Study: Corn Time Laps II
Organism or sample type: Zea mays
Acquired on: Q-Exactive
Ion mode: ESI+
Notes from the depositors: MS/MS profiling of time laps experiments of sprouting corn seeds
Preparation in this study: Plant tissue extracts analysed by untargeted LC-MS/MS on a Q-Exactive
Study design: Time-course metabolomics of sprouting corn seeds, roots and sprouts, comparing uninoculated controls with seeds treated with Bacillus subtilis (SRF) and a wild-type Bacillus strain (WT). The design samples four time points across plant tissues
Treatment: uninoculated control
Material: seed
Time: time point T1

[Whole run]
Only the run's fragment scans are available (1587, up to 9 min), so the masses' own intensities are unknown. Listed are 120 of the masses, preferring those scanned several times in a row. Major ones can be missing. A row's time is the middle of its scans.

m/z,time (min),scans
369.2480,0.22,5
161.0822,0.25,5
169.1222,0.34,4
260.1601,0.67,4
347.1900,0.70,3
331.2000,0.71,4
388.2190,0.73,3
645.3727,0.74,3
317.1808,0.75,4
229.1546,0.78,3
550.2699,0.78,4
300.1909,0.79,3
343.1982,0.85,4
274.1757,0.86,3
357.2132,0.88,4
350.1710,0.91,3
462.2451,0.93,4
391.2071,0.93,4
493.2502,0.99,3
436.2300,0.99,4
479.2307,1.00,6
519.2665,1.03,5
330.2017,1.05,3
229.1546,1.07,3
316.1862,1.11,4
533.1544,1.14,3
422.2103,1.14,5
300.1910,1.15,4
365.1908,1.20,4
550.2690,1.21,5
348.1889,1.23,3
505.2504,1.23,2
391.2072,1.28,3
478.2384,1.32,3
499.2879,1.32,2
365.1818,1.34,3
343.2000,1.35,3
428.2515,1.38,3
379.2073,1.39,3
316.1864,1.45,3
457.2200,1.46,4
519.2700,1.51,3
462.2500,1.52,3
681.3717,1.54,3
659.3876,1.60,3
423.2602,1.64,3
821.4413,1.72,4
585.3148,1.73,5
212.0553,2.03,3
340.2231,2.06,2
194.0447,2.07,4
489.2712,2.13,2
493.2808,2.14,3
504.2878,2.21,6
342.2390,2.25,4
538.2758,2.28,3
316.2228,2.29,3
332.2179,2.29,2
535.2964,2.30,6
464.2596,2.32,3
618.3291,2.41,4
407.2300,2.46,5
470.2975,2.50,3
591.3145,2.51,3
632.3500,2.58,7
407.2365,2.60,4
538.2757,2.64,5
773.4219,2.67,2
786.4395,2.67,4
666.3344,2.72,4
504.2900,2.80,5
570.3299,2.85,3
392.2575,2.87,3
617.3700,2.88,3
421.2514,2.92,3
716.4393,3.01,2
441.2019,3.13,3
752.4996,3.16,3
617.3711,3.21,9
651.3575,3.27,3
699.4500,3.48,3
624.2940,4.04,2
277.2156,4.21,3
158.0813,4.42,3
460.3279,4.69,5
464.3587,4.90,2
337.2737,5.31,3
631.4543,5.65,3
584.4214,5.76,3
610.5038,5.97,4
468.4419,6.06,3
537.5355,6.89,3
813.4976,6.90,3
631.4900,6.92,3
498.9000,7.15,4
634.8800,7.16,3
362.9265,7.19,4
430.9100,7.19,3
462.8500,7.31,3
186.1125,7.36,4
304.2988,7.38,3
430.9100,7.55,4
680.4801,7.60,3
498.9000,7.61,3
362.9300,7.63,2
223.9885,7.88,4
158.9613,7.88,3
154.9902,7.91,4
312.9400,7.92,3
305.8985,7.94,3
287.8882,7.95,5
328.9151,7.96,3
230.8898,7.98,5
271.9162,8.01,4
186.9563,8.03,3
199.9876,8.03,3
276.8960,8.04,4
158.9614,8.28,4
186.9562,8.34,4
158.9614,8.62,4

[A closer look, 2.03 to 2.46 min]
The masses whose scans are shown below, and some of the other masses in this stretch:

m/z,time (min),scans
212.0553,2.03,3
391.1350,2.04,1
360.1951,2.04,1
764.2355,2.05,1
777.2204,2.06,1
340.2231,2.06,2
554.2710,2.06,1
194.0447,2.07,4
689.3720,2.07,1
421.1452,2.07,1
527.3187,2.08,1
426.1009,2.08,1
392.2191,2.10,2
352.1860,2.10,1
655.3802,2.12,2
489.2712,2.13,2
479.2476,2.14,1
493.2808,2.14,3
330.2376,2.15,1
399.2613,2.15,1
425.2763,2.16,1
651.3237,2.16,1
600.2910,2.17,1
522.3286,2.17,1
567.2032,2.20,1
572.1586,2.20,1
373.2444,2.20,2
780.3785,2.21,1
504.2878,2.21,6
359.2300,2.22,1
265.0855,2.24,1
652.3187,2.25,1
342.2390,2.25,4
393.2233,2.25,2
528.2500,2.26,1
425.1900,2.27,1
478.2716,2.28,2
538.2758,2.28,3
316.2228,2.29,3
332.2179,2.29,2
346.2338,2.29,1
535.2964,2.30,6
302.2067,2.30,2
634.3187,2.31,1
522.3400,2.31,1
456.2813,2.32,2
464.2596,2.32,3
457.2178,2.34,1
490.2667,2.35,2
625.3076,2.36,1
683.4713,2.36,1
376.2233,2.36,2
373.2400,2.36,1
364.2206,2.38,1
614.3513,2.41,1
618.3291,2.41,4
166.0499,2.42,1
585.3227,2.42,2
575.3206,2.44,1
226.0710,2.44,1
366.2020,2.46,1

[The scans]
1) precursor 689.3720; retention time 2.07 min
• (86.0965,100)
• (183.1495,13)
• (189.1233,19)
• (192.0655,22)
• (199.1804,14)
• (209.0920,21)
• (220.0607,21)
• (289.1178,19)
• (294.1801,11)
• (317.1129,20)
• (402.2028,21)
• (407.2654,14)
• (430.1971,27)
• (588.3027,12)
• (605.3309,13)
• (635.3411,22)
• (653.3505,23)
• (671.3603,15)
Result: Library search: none. No formula scored well. Losses from the precursor: H2O to 671.3603, 2 H2O to 653.3505, 3 H2O to 635.3411. Low-mass fragments fit 86.0965 C5H12N+.

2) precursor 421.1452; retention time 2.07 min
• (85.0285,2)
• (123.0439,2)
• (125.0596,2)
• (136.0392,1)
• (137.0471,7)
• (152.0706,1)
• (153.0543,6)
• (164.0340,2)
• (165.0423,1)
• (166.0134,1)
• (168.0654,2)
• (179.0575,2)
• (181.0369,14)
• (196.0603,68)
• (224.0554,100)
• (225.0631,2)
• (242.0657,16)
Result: Likely COc1ccc2c(c1OC)OC(OC1OC(CO)C(O)C(O)C1O)C(=O)N2O or a close isomer (C16H21NO11, [M+NH4]+). Likely class: Organooxygen compounds.
Assigned peaks: m/z 153.0543 C8H9O3+ | m/z 181.0369 C8H7NO4+• | m/z 196.0603 C9H10NO4+ | m/z 224.0554 C10H10NO5+ (C6H15NO6 lost) | m/z 242.0657 C10H12NO6+ (C6H13NO5 lost)

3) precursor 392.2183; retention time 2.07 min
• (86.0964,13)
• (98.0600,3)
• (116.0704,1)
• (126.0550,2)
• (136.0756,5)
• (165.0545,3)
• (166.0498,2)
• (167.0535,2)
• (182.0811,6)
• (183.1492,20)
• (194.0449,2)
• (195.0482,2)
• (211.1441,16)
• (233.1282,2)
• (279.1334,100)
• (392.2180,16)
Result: Tentatively Ile-Pro-Tyr, CCC(C)C(N)C(=O)N1CCCC1C(=O)NC(Cc1ccc(O)cc1)C(=O)O or a related isomer (C20H29N3O5, [M+H]+).
Ranked candidates for C20H29N3O5 [M+H]+: Ile-Pro-Tyr, CCC(C)C(N)C(=O)N1CCCC1C(=O)NC(Cc1ccc(O)cc1)C(=O)O: 19% | Leu-Pro-Tyr, CC(C)CC(N)C(=O)N1CCCC1C(=O)NC(Cc1ccc(O)cc1)C(=O)O: 18% | something else: 63%
Assigned peaks: m/z 86.0964 C5H12N+ | m/z 136.0756 C8H10NO+ | m/z 182.0811 C9H12NO3+ | m/z 183.1492 C10H19N2O+ | m/z 211.1441 C11H19N2O2+ (C9H11NO3 lost) | m/z 279.1334 C14H19N2O4+ (C6H11NO lost) | m/z 392.2180 precursor

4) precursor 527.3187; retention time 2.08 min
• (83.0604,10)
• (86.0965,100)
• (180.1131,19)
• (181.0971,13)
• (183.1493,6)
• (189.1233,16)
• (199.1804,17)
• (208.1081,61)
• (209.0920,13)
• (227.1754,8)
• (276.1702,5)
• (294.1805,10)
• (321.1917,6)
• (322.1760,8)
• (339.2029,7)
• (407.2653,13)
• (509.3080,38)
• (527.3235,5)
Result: C24H43N6O7+; most likely C24H42N6O7 as [M+H]+. No structure assigned.
Assigned peaks: m/z 83.0604 C4H7N2+ | m/z 86.0965 C5H12N+ | m/z 180.1131 C9H14N3O+ | m/z 181.0971 C9H13N2O2+ | m/z 183.1493 C10H19N2O+ | m/z 189.1233 C8H17N2O3+ | m/z 199.1804 C11H23N2O+ | m/z 208.1081 C10H14N3O2+ | m/z 209.0920 C10H13N2O3+ | m/z 227.1754 C12H23N2O2+ | m/z 276.1702 C15H22N3O2+ | m/z 294.1805 C15H24N3O3+ | m/z 322.1760 C16H24N3O4+ | m/z 339.2029 C16H27N4O4+ (C8H16N2O3 lost) | m/z 407.2653 C21H35N4O4+ (C3H8N2O3 lost) | m/z 509.3080 C24H41N6O6+ (H2O lost) | m/z 527.3235 precursor

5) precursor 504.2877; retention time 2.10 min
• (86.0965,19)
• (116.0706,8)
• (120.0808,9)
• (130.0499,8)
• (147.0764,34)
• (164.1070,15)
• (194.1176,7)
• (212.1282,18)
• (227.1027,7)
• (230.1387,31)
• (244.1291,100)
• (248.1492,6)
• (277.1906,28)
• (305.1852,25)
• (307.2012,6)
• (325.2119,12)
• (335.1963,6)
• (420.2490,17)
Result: Best ion formula, uncertain: C23H42N3O9+.
Assigned peaks: m/z 86.0965 C5H12N+ | m/z 116.0706 C5H10NO2+ | m/z 120.0808 C8H10N+ | m/z 130.0499 C5H8NO3+ | m/z 147.0764 C5H11N2O3+ | m/z 164.1070 C10H14NO+ | m/z 194.1176 C11H16NO2+ | m/z 212.1282 C11H18NO3+ | m/z 227.1027 C10H15N2O4+ | m/z 230.1387 C11H20NO4+ | m/z 244.1291 C10H18N3O4+ | m/z 248.1492 C11H22NO5+ | m/z 277.1906 C16H25N2O2+ | m/z 307.2012 C17H27N2O3+ (C6H15NO6 lost) | m/z 325.2119 C17H29N2O4+ (C6H13NO5 lost) | m/z 420.2490 C22H34N3O5+

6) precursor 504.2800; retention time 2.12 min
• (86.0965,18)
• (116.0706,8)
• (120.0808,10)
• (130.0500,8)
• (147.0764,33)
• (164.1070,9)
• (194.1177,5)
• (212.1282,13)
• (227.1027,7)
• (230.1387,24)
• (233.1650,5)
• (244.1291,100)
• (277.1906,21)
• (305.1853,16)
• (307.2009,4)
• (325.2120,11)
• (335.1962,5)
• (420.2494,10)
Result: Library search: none. No formula scored well. Low-mass fragments fit 147.0764 C5H11N2O3+, 130.0500 C5H8NO3+, 120.0808 C8H10N+, 116.0706 C5H10NO2+, 86.0965 C5H12N+.

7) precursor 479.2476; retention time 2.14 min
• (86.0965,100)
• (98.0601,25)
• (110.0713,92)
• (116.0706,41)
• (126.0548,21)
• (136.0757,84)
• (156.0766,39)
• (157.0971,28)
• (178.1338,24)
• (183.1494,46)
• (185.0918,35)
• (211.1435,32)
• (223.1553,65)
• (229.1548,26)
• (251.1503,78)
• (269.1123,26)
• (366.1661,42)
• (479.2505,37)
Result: Best ion formula, uncertain: C23H35N4O7+. This scan alone may not settle the call.
Assigned peaks: m/z 86.0965 C5H12N+ | m/z 98.0601 C5H8NO+ | m/z 110.0713 C5H8N3+ | m/z 116.0706 C5H10NO2+ | m/z 126.0548 C6H8NO2+ | m/z 136.0757 C8H10NO+ | m/z 156.0766 C6H10N3O2+ | m/z 157.0971 C7H13N2O2+ | m/z 178.1338 C10H16N3+ | m/z 183.1494 C10H19N2O+ | m/z 185.0918 C8H13N2O3+ | m/z 211.1435 C11H19N2O2+ | m/z 229.1548 C11H21N2O3+ | m/z 269.1123 C12H17N2O5+ | m/z 366.1661 C17H24N3O6+ (C6H11NO lost) | m/z 479.2505 precursor

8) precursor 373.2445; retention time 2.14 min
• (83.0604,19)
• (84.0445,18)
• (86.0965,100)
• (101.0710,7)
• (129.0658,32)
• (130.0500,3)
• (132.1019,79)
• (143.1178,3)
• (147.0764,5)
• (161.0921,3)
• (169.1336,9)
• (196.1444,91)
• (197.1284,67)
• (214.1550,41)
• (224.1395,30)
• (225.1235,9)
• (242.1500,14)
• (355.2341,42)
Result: C17H33N4O5+; most likely C17H32N4O5 as [M+H]+. No structure assigned.
Ranked candidates for C17H32N4O5 [M+H]+: Gln-Ile-Leu, CCC(C)C(NC(=O)C(N)CCC(N)=O)C(=O)NC(CC(C)C)C(=O)O: 8% | Gln-Leu-Ile, CCC(C)C(NC(=O)C(CC(C)C)NC(=O)C(N)CCC(N)=O)C(=O)O: 5% | Gln-Leu-Leu, CC(C)CC(NC(=O)C(CC(C)C)NC(=O)C(N)CCC(N)=O)C(=O)O: 5% | something else: 82%
Assigned peaks: m/z 83.0604 C4H7N2+ | m/z 84.0445 C4H6NO+ | m/z 86.0965 C5H12N+ | m/z 101.0710 C4H9N2O+ | m/z 129.0658 C5H9N2O2+ | m/z 132.1019 C6H14NO2+ | m/z 147.0764 C5H11N2O3+ | m/z 169.1336 C9H17N2O+ | m/z 196.1444 C10H18N3O+ (C7H15NO4 lost) | m/z 197.1284 C10H17N2O2+ (C7H16N2O3 lost) | m/z 214.1550 C10H20N3O2+ (C7H13NO3 lost) | m/z 224.1395 C11H18N3O2+ (C6H15NO3 lost) | m/z 225.1235 C11H17N2O3+ (C6H16N2O2 lost) | m/z 242.1500 C11H20N3O3+ (C6H13NO2 lost) | m/z 355.2341 C17H31N4O4+ (H2O lost)

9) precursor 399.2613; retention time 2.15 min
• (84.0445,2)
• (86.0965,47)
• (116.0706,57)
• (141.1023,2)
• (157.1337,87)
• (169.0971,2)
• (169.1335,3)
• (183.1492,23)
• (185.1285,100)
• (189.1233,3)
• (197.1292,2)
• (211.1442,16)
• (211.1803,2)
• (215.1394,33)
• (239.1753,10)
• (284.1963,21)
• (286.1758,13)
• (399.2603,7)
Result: Tentatively CCC(C)C(N)C(=O)NC(C)C(=O)NC(C(=O)N1CCCC1C(=O)O)C(C)C or a related isomer (C19H34N4O5, [M+H]+).
Assigned peaks: m/z 86.0965 C5H12N+ | m/z 116.0706 C5H10NO2+ | m/z 157.1337 C8H17N2O+ | m/z 183.1492 C10H19N2O+ | m/z 185.1285 C9H17N2O2+ | m/z 211.1442 C11H19N2O2+ (C8H16N2O3 lost) | m/z 215.1394 C10H19N2O3+ (C9H16N2O2 lost) | m/z 239.1753 C13H23N2O2+ (C6H12N2O3 lost) | m/z 284.1963 C14H26N3O3+ (C5H9NO2 lost) | m/z 286.1758 C13H24N3O4+ (C6H11NO lost) | m/z 399.2603 precursor

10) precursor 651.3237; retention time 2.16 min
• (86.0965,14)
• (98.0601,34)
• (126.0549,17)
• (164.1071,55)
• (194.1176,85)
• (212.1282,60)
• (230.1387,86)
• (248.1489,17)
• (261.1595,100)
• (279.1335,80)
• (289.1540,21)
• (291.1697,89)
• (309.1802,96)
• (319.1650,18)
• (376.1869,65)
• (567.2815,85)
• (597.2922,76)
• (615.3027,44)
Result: C31H47N4O11+; most likely C31H46N4O11 as [M+H]+. No structure assigned.
Assigned peaks: m/z 86.0965 C5H12N+ | m/z 98.0601 C5H8NO+ | m/z 126.0549 C6H8NO2+ | m/z 164.1071 C10H14NO+ | m/z 194.1176 C11H16NO2+ | m/z 212.1282 C11H18NO3+ | m/z 230.1387 C11H20NO4+ | m/z 248.1489 C11H22NO5+ | m/z 261.1595 C15H21N2O2+ | m/z 279.1335 C14H19N2O4+ | m/z 289.1540 C16H21N2O3+ | m/z 291.1697 C16H23N2O3+ | m/z 309.1802 C16H25N2O4+ | m/z 319.1650 C17H23N2O4+ | m/z 376.1869 C19H26N3O5+ | m/z 597.2922 C31H41N4O8+ (3 H2O lost) | m/z 615.3027 C31H43N4O9+ (2 H2O lost)

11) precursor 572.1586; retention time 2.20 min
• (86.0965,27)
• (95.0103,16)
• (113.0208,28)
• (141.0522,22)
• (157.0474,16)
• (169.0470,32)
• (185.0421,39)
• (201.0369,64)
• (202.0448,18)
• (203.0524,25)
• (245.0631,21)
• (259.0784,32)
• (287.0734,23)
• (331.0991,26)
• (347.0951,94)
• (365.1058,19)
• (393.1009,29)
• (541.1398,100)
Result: Best ion formula, uncertain: C22H31NNaO15+.
Assigned peaks: m/z 86.0965 C5H12N+ | m/z 95.0103 C3H4NaO2+ | m/z 113.0208 C3H6NaO3+ | m/z 141.0522 C5H10NaO3+ | m/z 157.0474 C5H10NaO4+ | m/z 169.0470 C6H10NaO4+ | m/z 185.0421 C6H10NaO5+ | m/z 201.0369 C6H10NaO6+ | m/z 203.0524 C6H12NaO6+ | m/z 245.0631 C8H14NaO7+ | m/z 259.0784 C9H16NaO7+ | m/z 287.0734 C10H16NaO8+ | m/z 331.0991 C12H20NaO9+ | m/z 541.1398 C21H28NNaO14+•

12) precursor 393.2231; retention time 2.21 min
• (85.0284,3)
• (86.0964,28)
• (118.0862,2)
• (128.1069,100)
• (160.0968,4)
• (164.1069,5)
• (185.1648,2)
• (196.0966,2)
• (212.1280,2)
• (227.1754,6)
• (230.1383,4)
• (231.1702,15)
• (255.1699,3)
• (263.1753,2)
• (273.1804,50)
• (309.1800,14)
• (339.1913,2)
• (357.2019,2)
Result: C17H33N2O8+; most likely C17H32N2O8 as [M+H]+. No structure assigned. Likely class: Carboxylic acids and derivatives.
Assigned peaks: m/z 86.0964 C5H12N+ | m/z 128.1069 C7H14NO+ | m/z 164.1069 C10H14NO+ | m/z 227.1754 C12H23N2O2+ (C5H10O6 lost) | m/z 230.1383 C11H20NO4+ (C6H13NO4 lost) | m/z 231.1702 C11H23N2O3+ (C6H10O5 lost) | m/z 273.1804 C13H25N2O4+ (C4H8O4 lost) | m/z 309.1800 C16H25N2O4+

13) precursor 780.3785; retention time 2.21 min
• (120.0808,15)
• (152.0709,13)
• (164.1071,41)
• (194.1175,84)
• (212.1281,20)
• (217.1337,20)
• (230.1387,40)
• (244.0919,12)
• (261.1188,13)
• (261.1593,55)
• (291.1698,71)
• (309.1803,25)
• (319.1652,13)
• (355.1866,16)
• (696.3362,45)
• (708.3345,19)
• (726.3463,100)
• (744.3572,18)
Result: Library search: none. No formula scored well. Losses from the precursor: 2 H2O to 744.3572, 3 H2O to 726.3463. Low-mass fragments fit 152.0709 C8H10NO2+, 120.0808 C8H10N+.

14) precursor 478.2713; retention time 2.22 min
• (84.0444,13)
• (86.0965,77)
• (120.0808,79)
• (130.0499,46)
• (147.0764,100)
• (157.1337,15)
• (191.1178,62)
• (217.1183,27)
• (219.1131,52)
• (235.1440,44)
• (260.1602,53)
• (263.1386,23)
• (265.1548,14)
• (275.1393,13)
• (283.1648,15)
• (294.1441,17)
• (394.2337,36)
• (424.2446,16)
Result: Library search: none. No formula scored well. Low-mass fragments fit 157.1337 C8H17N2O+, 147.0764 C5H11N2O3+, 130.0499 C5H8NO3+, 120.0808 C8H10N+, 86.0965 C5H12N+, 84.0444 C4H6NO+.

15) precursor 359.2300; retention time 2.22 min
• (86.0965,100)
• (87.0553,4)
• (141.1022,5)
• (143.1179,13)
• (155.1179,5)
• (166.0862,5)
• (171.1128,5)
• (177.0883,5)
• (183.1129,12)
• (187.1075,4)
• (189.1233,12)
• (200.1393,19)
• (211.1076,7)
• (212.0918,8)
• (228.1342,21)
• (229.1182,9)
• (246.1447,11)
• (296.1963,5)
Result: Tentatively Leu-Asn-Ile, CCC(C)C(NC(=O)C(CC(N)=O)NC(=O)C(N)CC(C)C)C(=O)O or a related isomer (C16H30N4O5, [M+H]+).
Ranked candidates for C16H30N4O5 [M+H]+: Leu-Asn-Ile, CCC(C)C(NC(=O)C(CC(N)=O)NC(=O)C(N)CC(C)C)C(=O)O: 17% | Ile-Asn-Ile, CCC(C)C(N)C(=O)NC(CC(N)=O)C(=O)NC(C(=O)O)C(C)CC: 12% | Ile-Asn-Leu, CCC(C)C(N)C(=O)NC(CC(N)=O)C(=O)NC(CC(C)C)C(=O)O: 7% | Leu-Asn-Leu, CC(C)CC(N)C(=O)NC(CC(N)=O)C(=O)NC(CC(C)C)C(=O)O: 6% | something else: 58%
Assigned peaks: m/z 86.0965 C5H12N+ | m/z 141.1022 C7H13N2O+ | m/z 143.1179 C7H15N2O+ | m/z 155.1179 C8H15N2O+ | m/z 166.0862 C9H12NO2+ (C7H19N3O3 lost) | m/z 171.1128 C8H15N2O2+ (C8H16N2O3 lost) | m/z 183.1129 C9H15N2O2+ (C7H16N2O3 lost) | m/z 187.1075 C8H15N2O3+ (C8H16N2O2 lost) | m/z 189.1233 C8H17N2O3+ (C8H14N2O2 lost) | m/z 200.1393 C9H18N3O2+ (C7H13NO3 lost) | m/z 211.1076 C10H15N2O3+ (C6H16N2O2 lost) | m/z 212.0918 C10H14NO4+ (C6H17N3O lost) | m/z 228.1342 C10H18N3O3+ (C6H13NO2 lost) | m/z 229.1182 C10H17N2O4+ (C6H14N2O lost) | m/z 246.1447 C10H20N3O4+ (C6H11NO lost) | m/z 296.1963 C15H26N3O3+ (CH5NO2 lost)

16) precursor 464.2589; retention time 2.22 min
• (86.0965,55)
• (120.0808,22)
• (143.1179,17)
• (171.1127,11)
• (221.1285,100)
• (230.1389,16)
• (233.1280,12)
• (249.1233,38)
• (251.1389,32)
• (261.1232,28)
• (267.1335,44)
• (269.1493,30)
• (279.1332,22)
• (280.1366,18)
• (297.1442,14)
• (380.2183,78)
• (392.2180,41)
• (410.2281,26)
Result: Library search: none. No formula scored well. Losses from the precursor: 3 H2O to 410.2281. Low-mass fragments fit 120.0808 C8H10N+, 86.0965 C5H12N+.

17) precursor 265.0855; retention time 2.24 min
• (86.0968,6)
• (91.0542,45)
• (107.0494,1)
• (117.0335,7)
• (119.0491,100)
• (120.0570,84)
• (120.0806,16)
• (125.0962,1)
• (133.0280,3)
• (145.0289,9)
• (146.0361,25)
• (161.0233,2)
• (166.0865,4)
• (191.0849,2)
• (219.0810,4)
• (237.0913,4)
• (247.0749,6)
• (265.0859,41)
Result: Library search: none. Formula candidates: C17H13O3+, score 0.69; C9H17N2O5S+, score 0.24. Under C17H13O3+: assigned product ions: 247.0749 C17H11O2+, 219.0810 C16H11O+, 145.0289 C9H5O2+, 119.0491 C8H7O+, 117.0335 C8H5O+, 91.0542 C7H7+.

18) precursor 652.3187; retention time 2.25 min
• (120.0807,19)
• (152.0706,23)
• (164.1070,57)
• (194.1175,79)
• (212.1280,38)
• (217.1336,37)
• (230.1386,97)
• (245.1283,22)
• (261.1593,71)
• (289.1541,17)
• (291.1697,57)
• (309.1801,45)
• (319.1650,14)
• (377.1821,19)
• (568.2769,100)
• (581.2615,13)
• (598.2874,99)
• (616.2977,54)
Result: C30H46N5O11+; most likely C30H45N5O11 as [M+H]+. No structure assigned.
Assigned peaks: m/z 120.0807 C8H10N+ | m/z 152.0706 C8H10NO2+ | m/z 164.1070 C10H14NO+ | m/z 194.1175 C11H16NO2+ | m/z 212.1280 C11H18NO3+ | m/z 217.1336 C13H17N2O+ | m/z 245.1283 C14H17N2O2+ | m/z 261.1593 C15H21N2O2+ | m/z 289.1541 C16H21N2O3+ | m/z 291.1697 C16H23N2O3+ | m/z 309.1801 C16H25N2O4+ | m/z 319.1650 C17H23N2O4+ | m/z 581.2615 C30H37N4O8+ | m/z 598.2874 C30H40N5O8+ (3 H2O lost) | m/z 616.2977 C30H42N5O9+ (2 H2O lost)

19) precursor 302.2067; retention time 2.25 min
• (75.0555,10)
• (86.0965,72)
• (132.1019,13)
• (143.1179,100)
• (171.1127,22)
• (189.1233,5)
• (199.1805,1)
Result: C14H28N3O4+; most likely C14H27N3O4 as [M+H]+. No structure assigned.
Ranked candidates for C14H27N3O4 [M+H]+: Gly-Ile-Ile, CCC(C)C(NC(=O)C(NC(=O)CN)C(C)CC)C(=O)O: 17% | Gly-Leu-Ile, CCC(C)C(NC(=O)C(CC(C)C)NC(=O)CN)C(=O)O: 5% | Gly-Ile-Leu, CCC(C)C(NC(=O)CN)C(=O)NC(CC(C)C)C(=O)O: 4% | something else: 74%
Assigned peaks: m/z 75.0555 C2H7N2O+ | m/z 86.0965 C5H12N+ | m/z 132.1019 C6H14NO2+ (C8H14N2O2 lost) | m/z 143.1179 C7H15N2O+ (C7H13NO3 lost) | m/z 171.1127 C8H15N2O2+ (C6H13NO2 lost) | m/z 189.1233 C8H17N2O3+ (C6H11NO lost)

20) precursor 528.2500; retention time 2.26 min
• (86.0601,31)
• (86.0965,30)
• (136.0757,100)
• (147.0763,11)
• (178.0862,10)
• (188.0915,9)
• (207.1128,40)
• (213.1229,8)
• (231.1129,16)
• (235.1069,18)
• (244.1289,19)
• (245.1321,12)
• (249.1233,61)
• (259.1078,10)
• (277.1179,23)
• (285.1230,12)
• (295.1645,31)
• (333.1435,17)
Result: Best ion formula, uncertain: C29H35N3NaO5+. This ion alone may not settle the call.
Assigned peaks: m/z 86.0601 C4H8NO+ | m/z 86.0965 C5H12N+ | m/z 136.0757 C8H10NO+ | m/z 147.0763 C5H11N2O3+ | m/z 178.0862 C10H12NO2+ | m/z 188.0915 C8H14NO4+ | m/z 207.1128 C11H15N2O2+ | m/z 213.1229 C10H17N2O3+ | m/z 231.1129 C13H15N2O2+ | m/z 235.1069 C12H15N2O3+ | m/z 244.1289 C10H18N3O4+ | m/z 245.1321 C19H17+ | m/z 249.1233 C13H17N2O3+ | m/z 277.1179 C14H17N2O4+ | m/z 285.1230 C16H17N2O3+

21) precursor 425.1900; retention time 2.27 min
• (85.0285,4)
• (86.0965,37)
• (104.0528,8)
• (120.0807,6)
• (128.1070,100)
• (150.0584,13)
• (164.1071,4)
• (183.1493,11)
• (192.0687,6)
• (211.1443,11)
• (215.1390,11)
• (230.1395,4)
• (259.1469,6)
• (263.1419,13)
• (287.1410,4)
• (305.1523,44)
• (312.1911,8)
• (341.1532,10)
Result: Best ion formula, uncertain: C20H29N2O8+. This scan alone may not settle the call.
Assigned peaks: m/z 86.0965 C5H12N+ | m/z 120.0807 C8H10N+ | m/z 128.1070 C7H14NO+ | m/z 183.1493 C10H19N2O+ | m/z 211.1443 C11H19N2O2+ | m/z 215.1390 C10H19N2O3+ | m/z 263.1419 C19H19O+

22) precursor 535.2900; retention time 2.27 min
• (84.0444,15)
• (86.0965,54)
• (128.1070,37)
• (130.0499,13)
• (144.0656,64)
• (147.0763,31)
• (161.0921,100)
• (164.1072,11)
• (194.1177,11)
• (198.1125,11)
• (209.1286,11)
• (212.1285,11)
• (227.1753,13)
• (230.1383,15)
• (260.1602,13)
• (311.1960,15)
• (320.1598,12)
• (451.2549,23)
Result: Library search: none. No formula scored well. Low-mass fragments fit 164.1072 C10H14NO+, 161.0921 C6H13N2O3+, 147.0763 C5H11N2O3+, 144.0656 C6H10NO3+, 130.0499 C5H8NO3+, 86.0965 C5H12N+, 84.0444 C4H6NO+.

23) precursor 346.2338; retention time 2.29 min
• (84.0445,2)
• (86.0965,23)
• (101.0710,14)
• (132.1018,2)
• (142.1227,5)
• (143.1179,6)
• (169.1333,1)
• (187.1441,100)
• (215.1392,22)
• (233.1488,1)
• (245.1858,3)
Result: Tentatively Thr-Ile-Leu, CCC(C)C(NC(=O)C(N)C(C)O)C(=O)NC(CC(C)C)C(=O)O or a related isomer (C16H31N3O5, [M+H]+). Likely class: Polypeptides.
Ranked candidates for C16H31N3O5 [M+H]+: Thr-Ile-Leu, CCC(C)C(NC(=O)C(N)C(C)O)C(=O)NC(CC(C)C)C(=O)O: 9% | Thr-Ile-Ile, CCC(C)C(NC(=O)C(NC(=O)C(N)C(C)O)C(C)CC)C(=O)O: 5% | Thr-Leu-Leu, CC(C)CC(NC(=O)C(CC(C)C)NC(=O)C(N)C(C)O)C(=O)O: 5% | Thr-Leu-Ile, CCC(C)C(NC(=O)C(CC(C)C)NC(=O)C(N)C(C)O)C(=O)O: 4% | something else: 77%
Assigned peaks: m/z 86.0965 C5H12N+ | m/z 101.0710 C4H9N2O+ | m/z 142.1227 C8H16NO+ | m/z 143.1179 C7H15N2O+ | m/z 187.1441 C9H19N2O2+ (C7H13NO3 lost) | m/z 215.1392 C10H19N2O3+ (C6H13NO2 lost)

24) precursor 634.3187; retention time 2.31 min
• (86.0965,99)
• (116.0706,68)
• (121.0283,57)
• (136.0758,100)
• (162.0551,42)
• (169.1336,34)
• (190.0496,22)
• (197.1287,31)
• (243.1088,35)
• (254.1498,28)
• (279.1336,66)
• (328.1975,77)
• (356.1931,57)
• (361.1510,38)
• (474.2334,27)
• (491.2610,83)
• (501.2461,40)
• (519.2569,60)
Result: Best ion formula, uncertain: C29H44N7O9+.
Assigned peaks: m/z 86.0965 C5H12N+ | m/z 116.0706 C5H10NO2+ | m/z 121.0283 C7H5O2+ | m/z 136.0758 C8H10NO+ | m/z 162.0551 C9H8NO2+ | m/z 169.1336 C9H17N2O+ | m/z 190.0496 C10H8NO3+ | m/z 197.1287 C10H17N2O2+ | m/z 254.1498 C12H20N3O3+

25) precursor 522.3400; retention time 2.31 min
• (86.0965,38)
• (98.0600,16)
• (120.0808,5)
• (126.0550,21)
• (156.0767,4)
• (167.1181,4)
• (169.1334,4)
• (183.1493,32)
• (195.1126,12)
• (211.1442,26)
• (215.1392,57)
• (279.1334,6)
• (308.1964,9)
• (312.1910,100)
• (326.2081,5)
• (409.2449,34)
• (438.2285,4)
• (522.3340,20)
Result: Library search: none. No formula scored well. Low-mass fragments fit 120.0808 C8H10N+, 86.0965 C5H12N+.

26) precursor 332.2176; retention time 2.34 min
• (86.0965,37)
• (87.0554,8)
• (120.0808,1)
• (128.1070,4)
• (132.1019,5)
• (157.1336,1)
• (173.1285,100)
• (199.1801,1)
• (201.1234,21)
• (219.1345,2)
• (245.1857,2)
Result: C15H30N3O5+; most likely C15H29N3O5 as [M+H]+. No structure assigned. Likely class: Carboxylic acids and derivatives.
Ranked candidates for C15H29N3O5 [M+H]+: Ser-Ile-Ile, CCC(C)C(NC(=O)C(NC(=O)C(N)CO)C(C)CC)C(=O)O: 16% | Ser-Ile-Leu, CCC(C)C(NC(=O)C(N)CO)C(=O)NC(CC(C)C)C(=O)O: 10% | Ser-Leu-Leu, CC(C)CC(NC(=O)C(CC(C)C)NC(=O)C(N)CO)C(=O)O: 4% | Ser-Leu-Ile, CCC(C)C(NC(=O)C(CC(C)C)NC(=O)C(N)CO)C(=O)O: 4% | something else: 66%
Assigned peaks: m/z 86.0965 C5H12N+ | m/z 87.0554 C3H7N2O+ | m/z 128.1070 C7H14NO+ | m/z 132.1019 C6H14NO2+ | m/z 173.1285 C8H17N2O2+ (C7H13NO3 lost) | m/z 201.1234 C9H17N2O3+ (C6H13NO2 lost)

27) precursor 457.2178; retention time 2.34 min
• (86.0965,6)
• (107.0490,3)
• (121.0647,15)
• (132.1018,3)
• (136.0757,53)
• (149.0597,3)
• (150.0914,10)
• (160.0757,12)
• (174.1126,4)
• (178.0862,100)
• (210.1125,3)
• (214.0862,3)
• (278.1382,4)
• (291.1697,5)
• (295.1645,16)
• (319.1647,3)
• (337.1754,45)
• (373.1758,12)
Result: C21H33N2O9+; most likely C21H32N2O9 as [M+H]+. No structure assigned.
Assigned peaks: m/z 86.0965 C5H12N+ | m/z 121.0647 C8H9O+ | m/z 136.0757 C8H10NO+ | m/z 150.0914 C9H12NO+ | m/z 160.0757 C10H10NO+ | m/z 174.1126 C8H16NO3+ | m/z 178.0862 C10H12NO2+ | m/z 291.1697 C16H23N2O3+ (C5H10O6 lost) | m/z 295.1645 C15H23N2O4+ (C6H10O5 lost) | m/z 337.1754 C17H25N2O5+ (C4H8O4 lost) | m/z 373.1758 C20H25N2O5+

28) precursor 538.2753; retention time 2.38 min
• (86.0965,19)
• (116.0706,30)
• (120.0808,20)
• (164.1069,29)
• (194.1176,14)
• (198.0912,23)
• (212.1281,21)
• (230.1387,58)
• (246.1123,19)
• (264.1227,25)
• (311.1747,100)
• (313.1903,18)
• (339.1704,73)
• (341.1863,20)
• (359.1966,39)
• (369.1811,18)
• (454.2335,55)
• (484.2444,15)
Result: C26H40N3O9+; most likely C26H39N3O9 as [M+H]+. No structure assigned.
Ranked candidates for C26H39N3O9 [M+H]+: CC(C)CC(NCC(=O)C(O)C(O)C(O)CO)C(=O)NC(Cc1ccccc1)C(=O)N1CCCC1C(=O)O (in silico): 10% | something else: 90%
Assigned peaks: m/z 86.0965 C5H12N+ | m/z 116.0706 C5H10NO2+ | m/z 120.0808 C8H10N+ | m/z 164.1069 C10H14NO+ | m/z 194.1176 C11H16NO2+ | m/z 198.0912 C13H12NO+ | m/z 212.1281 C11H18NO3+ | m/z 230.1387 C11H20NO4+ | m/z 246.1123 C14H16NO3+ | m/z 264.1227 C14H18NO4+ | m/z 311.1747 C19H23N2O2+ | m/z 313.1903 C19H25N2O2+ | m/z 341.1863 C20H25N2O3+ (C6H15NO6 lost) | m/z 359.1966 C20H27N2O4+ (C6H13NO5 lost) | m/z 454.2335 C25H32N3O5+ | m/z 484.2444 C26H34N3O6+ (3 H2O lost)

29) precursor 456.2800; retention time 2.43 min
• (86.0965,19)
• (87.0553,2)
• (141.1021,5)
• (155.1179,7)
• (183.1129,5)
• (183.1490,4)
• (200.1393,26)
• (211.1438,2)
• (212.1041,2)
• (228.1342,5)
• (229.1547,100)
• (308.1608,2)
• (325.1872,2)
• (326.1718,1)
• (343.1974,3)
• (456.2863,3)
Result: The ion is C21H38N5O6+. Likely class: Polypeptides.
Assigned peaks: m/z 86.0965 C5H12N+ | m/z 141.1021 C7H13N2O+ | m/z 155.1179 C8H15N2O+ | m/z 183.1129 C9H15N2O2+ | m/z 200.1393 C9H18N3O2+ | m/z 228.1342 C10H18N3O3+ | m/z 229.1547 C11H21N2O3+ | m/z 456.2863 precursor

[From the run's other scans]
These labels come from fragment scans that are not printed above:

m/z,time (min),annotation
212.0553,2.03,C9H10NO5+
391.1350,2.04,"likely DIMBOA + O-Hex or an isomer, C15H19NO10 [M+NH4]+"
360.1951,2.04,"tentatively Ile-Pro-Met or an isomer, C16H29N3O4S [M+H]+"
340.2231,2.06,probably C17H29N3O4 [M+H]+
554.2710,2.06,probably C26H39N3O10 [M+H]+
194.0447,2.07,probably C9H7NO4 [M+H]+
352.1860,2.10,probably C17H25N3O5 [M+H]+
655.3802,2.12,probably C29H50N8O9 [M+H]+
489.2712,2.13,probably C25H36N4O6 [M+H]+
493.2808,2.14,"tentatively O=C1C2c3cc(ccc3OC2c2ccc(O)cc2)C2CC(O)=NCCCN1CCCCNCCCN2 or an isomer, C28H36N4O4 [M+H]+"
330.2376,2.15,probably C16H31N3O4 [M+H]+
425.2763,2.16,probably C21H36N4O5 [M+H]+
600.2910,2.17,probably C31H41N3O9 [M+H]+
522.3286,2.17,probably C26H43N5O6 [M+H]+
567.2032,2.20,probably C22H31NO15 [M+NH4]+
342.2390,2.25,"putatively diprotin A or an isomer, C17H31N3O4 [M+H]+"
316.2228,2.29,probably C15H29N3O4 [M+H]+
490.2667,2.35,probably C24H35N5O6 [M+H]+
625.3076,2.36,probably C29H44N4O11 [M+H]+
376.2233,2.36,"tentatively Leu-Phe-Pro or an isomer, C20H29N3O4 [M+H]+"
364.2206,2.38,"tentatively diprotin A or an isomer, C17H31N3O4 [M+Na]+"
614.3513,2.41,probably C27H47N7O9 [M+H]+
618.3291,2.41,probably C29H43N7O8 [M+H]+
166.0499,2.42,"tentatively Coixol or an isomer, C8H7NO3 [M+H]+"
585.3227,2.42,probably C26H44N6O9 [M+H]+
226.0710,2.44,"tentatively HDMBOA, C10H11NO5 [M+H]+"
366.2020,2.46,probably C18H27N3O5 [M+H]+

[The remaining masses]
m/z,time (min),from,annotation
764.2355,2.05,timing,probably [2M+NH4]+ of the molecule that gives 391.1350 (likely DIMBOA + O-Hex or an isomer)
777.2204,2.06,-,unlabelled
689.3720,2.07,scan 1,unlabelled
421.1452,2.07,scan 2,"likely COc1ccc2c(c1OC)OC(OC1OC(CO)C(O)C(O)C1O)C(=O)N2O or an isomer, C16H21NO11 [M+NH4]+"
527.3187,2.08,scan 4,probably C24H42N6O7 [M+H]+
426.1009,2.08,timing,probably [M+Na]+ of the molecule that gives 421.1452 (C16H21NO11)
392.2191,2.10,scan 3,"tentatively Ile-Pro-Tyr or an isomer, C20H29N3O5 [M+H]+"
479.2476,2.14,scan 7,tentatively C23H35N4O7+
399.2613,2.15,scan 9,"tentatively CCC(C)C(N)C(=O)NC(C)C(=O)NC(C(=O)N1CCCC1C(=O)O)C(C)C or an isomer, C19H34N4O5 [M+H]+"
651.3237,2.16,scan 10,probably C31H46N4O11 [M+H]+
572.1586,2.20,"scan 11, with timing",probably [M+Na]+ of the molecule that gives 567.2032 (C22H31NO15)
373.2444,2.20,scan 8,probably C17H32N4O5 [M+H]+
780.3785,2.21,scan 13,unlabelled
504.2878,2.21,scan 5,tentatively C23H42N3O9+
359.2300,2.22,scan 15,"tentatively Leu-Asn-Ile or an isomer, C16H30N4O5 [M+H]+"
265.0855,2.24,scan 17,unlabelled
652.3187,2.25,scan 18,probably C30H45N5O11 [M+H]+
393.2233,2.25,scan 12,probably C17H32N2O8 [M+H]+
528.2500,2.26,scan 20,tentatively C29H35N3NaO5+
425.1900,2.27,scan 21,tentatively C20H29N2O8+
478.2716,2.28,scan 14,unlabelled
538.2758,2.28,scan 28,probably C26H39N3O9 [M+H]+
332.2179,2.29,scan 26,probably C15H29N3O5 [M+H]+
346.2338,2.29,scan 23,"tentatively Thr-Ile-Leu or an isomer, C16H31N3O5 [M+H]+"
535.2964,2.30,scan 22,unlabelled
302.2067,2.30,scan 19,probably C14H27N3O4 [M+H]+
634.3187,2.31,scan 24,tentatively C29H44N7O9+
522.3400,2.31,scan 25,unlabelled
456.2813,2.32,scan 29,C21H38N5O6+
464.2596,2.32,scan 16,unlabelled
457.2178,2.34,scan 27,probably C21H32N2O9 [M+H]+
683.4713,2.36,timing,probably [2M+H]+ of the molecule that gives 364.2206 (tentatively diprotin A or an isomer)
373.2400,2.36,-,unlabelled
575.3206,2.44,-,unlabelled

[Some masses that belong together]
- At 2.04 min, 2 masses probably come from one molecule, likely DIMBOA + O-Hex or an isomer (C15H19NO10): 391.1350 [M+NH4]+ and 764.2355 [2M+NH4]+.
- At 2.07 min, 2 masses probably come from one molecule, likely COc1ccc2c(c1OC)OC(OC1OC(CO)C(O)C(O)C1O)C(=O)N2O or an isomer (C16H21NO11): 421.1452 [M+NH4]+ and 426.1009 [M+Na]+.
- At 2.20 min, 2 masses probably come from one molecule, C22H31NO15: 567.2032 [M+NH4]+ and 572.1586 [M+Na]+.
- At 2.38 min, 2 masses probably come from one molecule, tentatively diprotin A or an isomer (C17H31N3O4): 364.2206 [M+Na]+ and 683.4713 [2M+H]+.